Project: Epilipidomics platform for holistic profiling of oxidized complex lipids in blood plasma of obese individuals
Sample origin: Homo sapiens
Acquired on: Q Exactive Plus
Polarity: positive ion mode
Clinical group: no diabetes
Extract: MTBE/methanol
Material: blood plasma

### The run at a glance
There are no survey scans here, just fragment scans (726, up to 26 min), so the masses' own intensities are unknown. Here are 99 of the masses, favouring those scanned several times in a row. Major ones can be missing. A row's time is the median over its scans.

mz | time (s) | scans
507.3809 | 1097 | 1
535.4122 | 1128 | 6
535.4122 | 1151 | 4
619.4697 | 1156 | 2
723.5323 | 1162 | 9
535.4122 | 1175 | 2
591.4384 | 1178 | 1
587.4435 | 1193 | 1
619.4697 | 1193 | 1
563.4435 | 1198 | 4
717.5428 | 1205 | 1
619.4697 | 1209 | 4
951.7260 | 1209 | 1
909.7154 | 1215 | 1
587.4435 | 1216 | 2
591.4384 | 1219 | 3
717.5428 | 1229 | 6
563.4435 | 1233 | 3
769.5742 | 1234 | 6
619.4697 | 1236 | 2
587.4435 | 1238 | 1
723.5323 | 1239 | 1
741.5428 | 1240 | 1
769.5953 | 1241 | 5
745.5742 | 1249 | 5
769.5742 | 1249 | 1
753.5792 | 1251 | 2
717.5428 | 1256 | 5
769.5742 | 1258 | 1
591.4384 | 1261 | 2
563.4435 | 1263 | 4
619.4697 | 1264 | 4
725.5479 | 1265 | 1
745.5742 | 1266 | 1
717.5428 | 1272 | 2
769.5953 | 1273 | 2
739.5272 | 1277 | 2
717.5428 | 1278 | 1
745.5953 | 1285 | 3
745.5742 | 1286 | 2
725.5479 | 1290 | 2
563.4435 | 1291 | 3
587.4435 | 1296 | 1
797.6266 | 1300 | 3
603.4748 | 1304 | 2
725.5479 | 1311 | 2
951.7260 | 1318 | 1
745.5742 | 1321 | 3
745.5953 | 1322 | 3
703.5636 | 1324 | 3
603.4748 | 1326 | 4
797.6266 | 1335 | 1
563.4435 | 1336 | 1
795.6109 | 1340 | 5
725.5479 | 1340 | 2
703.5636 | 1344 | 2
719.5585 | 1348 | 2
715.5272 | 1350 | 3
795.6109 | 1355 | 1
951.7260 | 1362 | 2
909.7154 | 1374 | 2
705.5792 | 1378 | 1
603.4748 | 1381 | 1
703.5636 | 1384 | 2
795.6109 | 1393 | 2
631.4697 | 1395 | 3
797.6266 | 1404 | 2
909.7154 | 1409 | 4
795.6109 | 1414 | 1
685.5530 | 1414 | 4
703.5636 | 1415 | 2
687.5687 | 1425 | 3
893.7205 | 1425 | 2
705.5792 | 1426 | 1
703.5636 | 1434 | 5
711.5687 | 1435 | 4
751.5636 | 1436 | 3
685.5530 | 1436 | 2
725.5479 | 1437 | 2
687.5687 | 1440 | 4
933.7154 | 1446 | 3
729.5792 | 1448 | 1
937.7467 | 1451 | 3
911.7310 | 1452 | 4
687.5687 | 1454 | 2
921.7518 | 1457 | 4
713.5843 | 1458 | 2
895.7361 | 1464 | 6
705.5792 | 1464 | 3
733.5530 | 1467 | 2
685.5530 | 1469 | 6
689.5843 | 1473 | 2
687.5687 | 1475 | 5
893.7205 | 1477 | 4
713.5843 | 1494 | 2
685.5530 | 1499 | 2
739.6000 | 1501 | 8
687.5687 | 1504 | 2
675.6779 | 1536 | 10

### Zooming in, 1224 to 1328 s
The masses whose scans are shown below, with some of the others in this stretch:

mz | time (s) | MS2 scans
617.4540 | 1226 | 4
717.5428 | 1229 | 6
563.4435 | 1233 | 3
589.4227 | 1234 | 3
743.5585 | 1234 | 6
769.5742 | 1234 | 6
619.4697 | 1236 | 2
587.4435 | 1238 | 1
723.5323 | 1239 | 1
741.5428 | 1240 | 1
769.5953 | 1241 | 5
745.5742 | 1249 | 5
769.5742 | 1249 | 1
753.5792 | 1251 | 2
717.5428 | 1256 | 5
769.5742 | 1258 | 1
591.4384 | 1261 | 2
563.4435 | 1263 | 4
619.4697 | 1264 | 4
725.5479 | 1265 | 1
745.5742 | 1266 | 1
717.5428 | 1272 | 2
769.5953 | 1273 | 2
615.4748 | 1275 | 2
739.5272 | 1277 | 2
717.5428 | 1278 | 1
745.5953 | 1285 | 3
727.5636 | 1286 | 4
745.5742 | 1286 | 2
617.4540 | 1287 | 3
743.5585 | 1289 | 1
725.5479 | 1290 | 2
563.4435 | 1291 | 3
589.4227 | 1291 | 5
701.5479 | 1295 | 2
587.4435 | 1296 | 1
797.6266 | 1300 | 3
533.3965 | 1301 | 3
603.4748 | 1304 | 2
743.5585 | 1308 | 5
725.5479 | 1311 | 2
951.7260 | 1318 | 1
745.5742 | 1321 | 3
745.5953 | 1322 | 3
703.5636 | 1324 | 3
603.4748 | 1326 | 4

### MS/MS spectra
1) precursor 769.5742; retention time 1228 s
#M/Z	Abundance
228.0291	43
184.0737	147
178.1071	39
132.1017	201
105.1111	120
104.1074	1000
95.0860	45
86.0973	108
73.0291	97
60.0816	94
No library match. Formula: undetermined. By mass alone: 104.1074 C5H14NO+, 86.0973 C5H12N+, 73.0291 C3H5O2+. Possible markers: 104.1074 (choline).

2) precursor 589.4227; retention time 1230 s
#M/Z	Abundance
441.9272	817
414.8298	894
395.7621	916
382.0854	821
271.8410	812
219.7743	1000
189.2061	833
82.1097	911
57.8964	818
Tentative composition C32H62O7P+. This scan alone may not settle the call. Some main peaks are unassigned, so the spectrum may be mixed.

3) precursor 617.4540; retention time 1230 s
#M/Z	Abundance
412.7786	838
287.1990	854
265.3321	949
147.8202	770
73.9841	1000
Tentative composition C34H66O7P+. This scan alone may not settle the call. Some main peaks are unassigned, so the spectrum may be mixed.

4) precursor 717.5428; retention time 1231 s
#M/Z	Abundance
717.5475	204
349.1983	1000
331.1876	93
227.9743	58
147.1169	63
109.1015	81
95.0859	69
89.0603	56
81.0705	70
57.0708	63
Tentative composition C45H74NaO5+.

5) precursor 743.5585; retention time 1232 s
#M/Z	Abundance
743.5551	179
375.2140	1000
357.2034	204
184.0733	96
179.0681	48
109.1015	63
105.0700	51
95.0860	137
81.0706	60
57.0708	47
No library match. Formula: undetermined. By mass alone: 109.1015 C8H13+, 105.0700 C8H9+, 95.0860 C7H11+, 81.0706 C6H9+.

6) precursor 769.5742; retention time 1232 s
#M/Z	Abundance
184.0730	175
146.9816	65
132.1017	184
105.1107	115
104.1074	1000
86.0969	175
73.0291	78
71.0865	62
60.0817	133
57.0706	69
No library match. Formula: undetermined. By mass alone: 104.1074 C5H14NO+, 86.0969 C5H12N+, 73.0291 C3H5O2+. Possible markers: 104.1074 (choline).

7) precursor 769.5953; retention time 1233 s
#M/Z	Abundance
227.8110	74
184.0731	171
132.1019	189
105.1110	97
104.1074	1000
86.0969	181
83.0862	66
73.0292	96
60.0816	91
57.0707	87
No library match. Formula: undetermined. By mass alone: 104.1074 C5H14NO+, 86.0969 C5H12N+, 83.0862 C6H11+, 73.0292 C3H5O2+. Possible markers: 104.1074 (choline).

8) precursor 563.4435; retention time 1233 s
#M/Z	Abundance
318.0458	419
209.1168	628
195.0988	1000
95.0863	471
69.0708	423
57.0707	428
Tentative composition C36H60NaO3+. This scan alone may not settle the call.

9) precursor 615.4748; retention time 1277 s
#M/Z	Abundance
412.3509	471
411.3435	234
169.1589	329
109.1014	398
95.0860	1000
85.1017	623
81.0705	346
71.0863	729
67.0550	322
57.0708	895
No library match. Formula: undetermined. By mass alone: 169.1589 C11H21O+, 109.1014 C8H13+, 95.0860 C7H11+, 85.1017 C6H13+, 81.0705 C6H9+, 71.0863 C5H11+.

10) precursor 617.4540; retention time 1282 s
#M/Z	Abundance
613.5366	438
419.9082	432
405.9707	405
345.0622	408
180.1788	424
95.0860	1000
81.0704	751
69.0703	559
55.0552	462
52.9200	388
Tentatively the lipid PA 31:0 (C34H67O8P, [M+H-H2O]+). This scan alone may not settle the call.
Peak formulas, by exact mass:
  55.0552 = C4H7+
  69.0703 = C5H9+
  81.0704 = C6H9+
  95.0860 = C7H11+

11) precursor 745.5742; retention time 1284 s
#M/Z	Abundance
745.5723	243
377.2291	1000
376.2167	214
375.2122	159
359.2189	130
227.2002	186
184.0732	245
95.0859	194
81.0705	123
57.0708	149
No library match. Formula: undetermined. By mass alone: 95.0859 C7H11+, 81.0705 C6H9+.

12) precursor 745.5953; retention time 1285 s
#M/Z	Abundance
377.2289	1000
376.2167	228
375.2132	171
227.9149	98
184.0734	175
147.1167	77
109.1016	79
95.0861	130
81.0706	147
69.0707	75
Tentative composition C44H82NaO7+. This spectrum alone may not be enough to confirm it.

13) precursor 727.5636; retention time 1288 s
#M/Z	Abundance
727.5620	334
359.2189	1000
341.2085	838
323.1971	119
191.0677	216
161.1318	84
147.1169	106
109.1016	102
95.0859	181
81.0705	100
Tentative composition C47H76NaO4+.

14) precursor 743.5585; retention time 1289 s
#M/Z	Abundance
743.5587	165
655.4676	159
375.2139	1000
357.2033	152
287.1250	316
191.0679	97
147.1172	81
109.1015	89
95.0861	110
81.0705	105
Tentative composition C47H76NaO5+.

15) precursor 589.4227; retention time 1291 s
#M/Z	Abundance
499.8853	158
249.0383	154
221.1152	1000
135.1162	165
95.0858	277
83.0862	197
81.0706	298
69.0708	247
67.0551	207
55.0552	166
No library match. Formula: undetermined. By mass alone: 95.0858 C7H11+, 83.0862 C6H11+, 81.0706 C6H9+.

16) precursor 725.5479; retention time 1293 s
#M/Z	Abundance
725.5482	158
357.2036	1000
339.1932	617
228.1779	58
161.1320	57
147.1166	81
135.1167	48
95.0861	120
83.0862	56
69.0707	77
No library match. Formula: undetermined. By mass alone: 95.0861 C7H11+, 83.0862 C6H11+.

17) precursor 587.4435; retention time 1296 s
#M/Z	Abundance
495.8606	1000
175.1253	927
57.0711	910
Tentative composition C33H64O6P+. This scan alone may not settle the call.
Peak formulas, by exact mass:
  57.0711 = C4H9+

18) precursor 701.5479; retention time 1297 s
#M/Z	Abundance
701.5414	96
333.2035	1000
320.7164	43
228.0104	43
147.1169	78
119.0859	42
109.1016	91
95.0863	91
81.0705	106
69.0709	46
Tentative composition C45H74NaO4+.

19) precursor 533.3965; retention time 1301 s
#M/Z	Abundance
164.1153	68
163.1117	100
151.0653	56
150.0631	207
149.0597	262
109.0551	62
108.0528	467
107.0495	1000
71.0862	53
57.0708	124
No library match. Formula: undetermined. By mass alone: 107.0495 C7H7O+, 71.0862 C5H11+.

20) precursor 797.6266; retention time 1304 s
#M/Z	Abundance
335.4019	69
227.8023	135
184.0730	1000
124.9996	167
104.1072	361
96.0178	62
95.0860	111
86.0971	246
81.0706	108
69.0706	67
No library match. Formula: undetermined. By mass alone: 104.1072 C5H14NO+, 95.0860 C7H11+, 86.0971 C5H12N+, 81.0706 C6H9+, 69.0706 C5H9+. Possible markers: 104.1072 (choline).

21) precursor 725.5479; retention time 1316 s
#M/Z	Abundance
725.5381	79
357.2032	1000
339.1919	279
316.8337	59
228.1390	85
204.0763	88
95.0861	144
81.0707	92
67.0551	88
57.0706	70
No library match. Formula: undetermined. By mass alone: 95.0861 C7H11+, 57.0706 C4H9+.

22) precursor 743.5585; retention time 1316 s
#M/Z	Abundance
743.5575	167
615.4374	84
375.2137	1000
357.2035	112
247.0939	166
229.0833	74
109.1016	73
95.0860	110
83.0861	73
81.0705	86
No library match. Formula: undetermined. By mass alone: 109.1016 C8H13+, 95.0860 C7H11+, 83.0861 C6H11+, 81.0705 C6H9+.

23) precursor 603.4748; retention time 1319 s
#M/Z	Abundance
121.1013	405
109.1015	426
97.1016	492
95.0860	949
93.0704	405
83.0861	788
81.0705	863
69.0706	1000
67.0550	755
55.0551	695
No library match. Candidate ion formulas, none certain: C34H68O6P+, score 0.43. By mass alone: 121.1013 C9H13+, 109.1015 C8H13+, 97.1016 C7H13+, 95.0860 C7H11+, 93.0704 C7H9+, 83.0861 C6H11+, 81.0705 C6H9+, 69.0706 C5H9+.

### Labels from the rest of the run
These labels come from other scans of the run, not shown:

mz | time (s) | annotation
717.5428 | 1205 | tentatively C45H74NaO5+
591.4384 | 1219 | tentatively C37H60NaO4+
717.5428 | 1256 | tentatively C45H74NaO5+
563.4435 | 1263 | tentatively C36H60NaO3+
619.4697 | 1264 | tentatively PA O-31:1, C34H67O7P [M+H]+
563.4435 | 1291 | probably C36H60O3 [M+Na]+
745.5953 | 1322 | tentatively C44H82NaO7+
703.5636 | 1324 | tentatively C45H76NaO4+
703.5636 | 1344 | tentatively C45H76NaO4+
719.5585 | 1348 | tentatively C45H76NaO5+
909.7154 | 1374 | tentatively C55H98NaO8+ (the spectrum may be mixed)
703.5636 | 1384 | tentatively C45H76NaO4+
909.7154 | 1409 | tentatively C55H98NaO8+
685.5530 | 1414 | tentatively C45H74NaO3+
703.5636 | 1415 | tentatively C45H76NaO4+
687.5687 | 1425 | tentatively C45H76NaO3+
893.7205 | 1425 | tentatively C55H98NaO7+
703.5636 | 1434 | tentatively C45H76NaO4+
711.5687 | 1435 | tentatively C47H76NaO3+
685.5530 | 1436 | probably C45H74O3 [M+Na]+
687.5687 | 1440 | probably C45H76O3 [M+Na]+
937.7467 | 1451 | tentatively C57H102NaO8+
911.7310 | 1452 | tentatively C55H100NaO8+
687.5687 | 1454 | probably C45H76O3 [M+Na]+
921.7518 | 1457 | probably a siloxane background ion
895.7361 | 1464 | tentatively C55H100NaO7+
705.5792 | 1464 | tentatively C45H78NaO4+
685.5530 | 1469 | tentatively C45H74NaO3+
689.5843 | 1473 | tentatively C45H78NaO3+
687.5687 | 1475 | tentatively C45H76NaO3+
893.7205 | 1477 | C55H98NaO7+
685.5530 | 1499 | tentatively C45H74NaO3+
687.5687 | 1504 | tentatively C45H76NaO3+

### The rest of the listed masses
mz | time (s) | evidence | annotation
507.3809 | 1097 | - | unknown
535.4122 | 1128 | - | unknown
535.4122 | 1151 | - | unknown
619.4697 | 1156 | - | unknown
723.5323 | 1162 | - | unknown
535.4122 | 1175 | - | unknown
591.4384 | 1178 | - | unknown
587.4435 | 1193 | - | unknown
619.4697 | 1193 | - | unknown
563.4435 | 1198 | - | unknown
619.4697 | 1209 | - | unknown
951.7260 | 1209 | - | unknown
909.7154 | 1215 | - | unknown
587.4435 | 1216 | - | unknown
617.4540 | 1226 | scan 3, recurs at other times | tentatively C34H66O7P+ (the spectrum may be mixed) (perhaps background, or a peak's tail)
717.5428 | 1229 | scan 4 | tentatively C45H74NaO5+
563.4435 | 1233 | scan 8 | tentatively C36H60NaO3+
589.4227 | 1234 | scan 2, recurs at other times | tentatively C32H62O7P+ (the spectrum may be mixed) (perhaps background, or a peak's tail)
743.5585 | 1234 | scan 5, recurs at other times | unknown (perhaps background, or a peak's tail)
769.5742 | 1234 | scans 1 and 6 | unknown
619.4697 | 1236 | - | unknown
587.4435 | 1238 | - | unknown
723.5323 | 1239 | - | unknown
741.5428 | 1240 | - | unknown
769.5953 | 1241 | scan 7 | unknown
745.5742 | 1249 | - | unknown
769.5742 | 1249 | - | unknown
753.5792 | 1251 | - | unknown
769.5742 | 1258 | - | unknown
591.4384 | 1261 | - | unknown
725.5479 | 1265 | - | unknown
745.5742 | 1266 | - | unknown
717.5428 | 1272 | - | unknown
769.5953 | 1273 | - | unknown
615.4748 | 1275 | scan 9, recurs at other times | unknown (perhaps background, or a peak's tail)
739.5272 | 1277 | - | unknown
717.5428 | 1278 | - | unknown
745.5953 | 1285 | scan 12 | tentatively C44H82NaO7+
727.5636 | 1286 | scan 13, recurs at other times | tentatively C47H76NaO4+ (perhaps background, or a peak's tail)
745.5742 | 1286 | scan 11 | unknown
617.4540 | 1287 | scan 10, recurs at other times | tentatively PA 31:0, C34H67O8P [M+H-H2O]+ (perhaps background, or a peak's tail)
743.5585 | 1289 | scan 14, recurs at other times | tentatively C47H76NaO5+ (perhaps background, or a peak's tail)
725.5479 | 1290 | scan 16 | unknown
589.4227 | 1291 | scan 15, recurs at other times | unknown (perhaps background, or a peak's tail)
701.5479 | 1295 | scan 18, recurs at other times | tentatively C45H74NaO4+ (perhaps background, or a peak's tail)
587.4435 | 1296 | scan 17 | tentatively C33H64O6P+
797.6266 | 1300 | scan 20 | unknown
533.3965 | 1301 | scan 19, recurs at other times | unknown (perhaps background, or a peak's tail)
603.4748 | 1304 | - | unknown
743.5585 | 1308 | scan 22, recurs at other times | unknown (perhaps background, or a peak's tail)
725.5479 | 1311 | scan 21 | unknown
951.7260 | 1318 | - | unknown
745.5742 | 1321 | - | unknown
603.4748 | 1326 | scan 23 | unknown
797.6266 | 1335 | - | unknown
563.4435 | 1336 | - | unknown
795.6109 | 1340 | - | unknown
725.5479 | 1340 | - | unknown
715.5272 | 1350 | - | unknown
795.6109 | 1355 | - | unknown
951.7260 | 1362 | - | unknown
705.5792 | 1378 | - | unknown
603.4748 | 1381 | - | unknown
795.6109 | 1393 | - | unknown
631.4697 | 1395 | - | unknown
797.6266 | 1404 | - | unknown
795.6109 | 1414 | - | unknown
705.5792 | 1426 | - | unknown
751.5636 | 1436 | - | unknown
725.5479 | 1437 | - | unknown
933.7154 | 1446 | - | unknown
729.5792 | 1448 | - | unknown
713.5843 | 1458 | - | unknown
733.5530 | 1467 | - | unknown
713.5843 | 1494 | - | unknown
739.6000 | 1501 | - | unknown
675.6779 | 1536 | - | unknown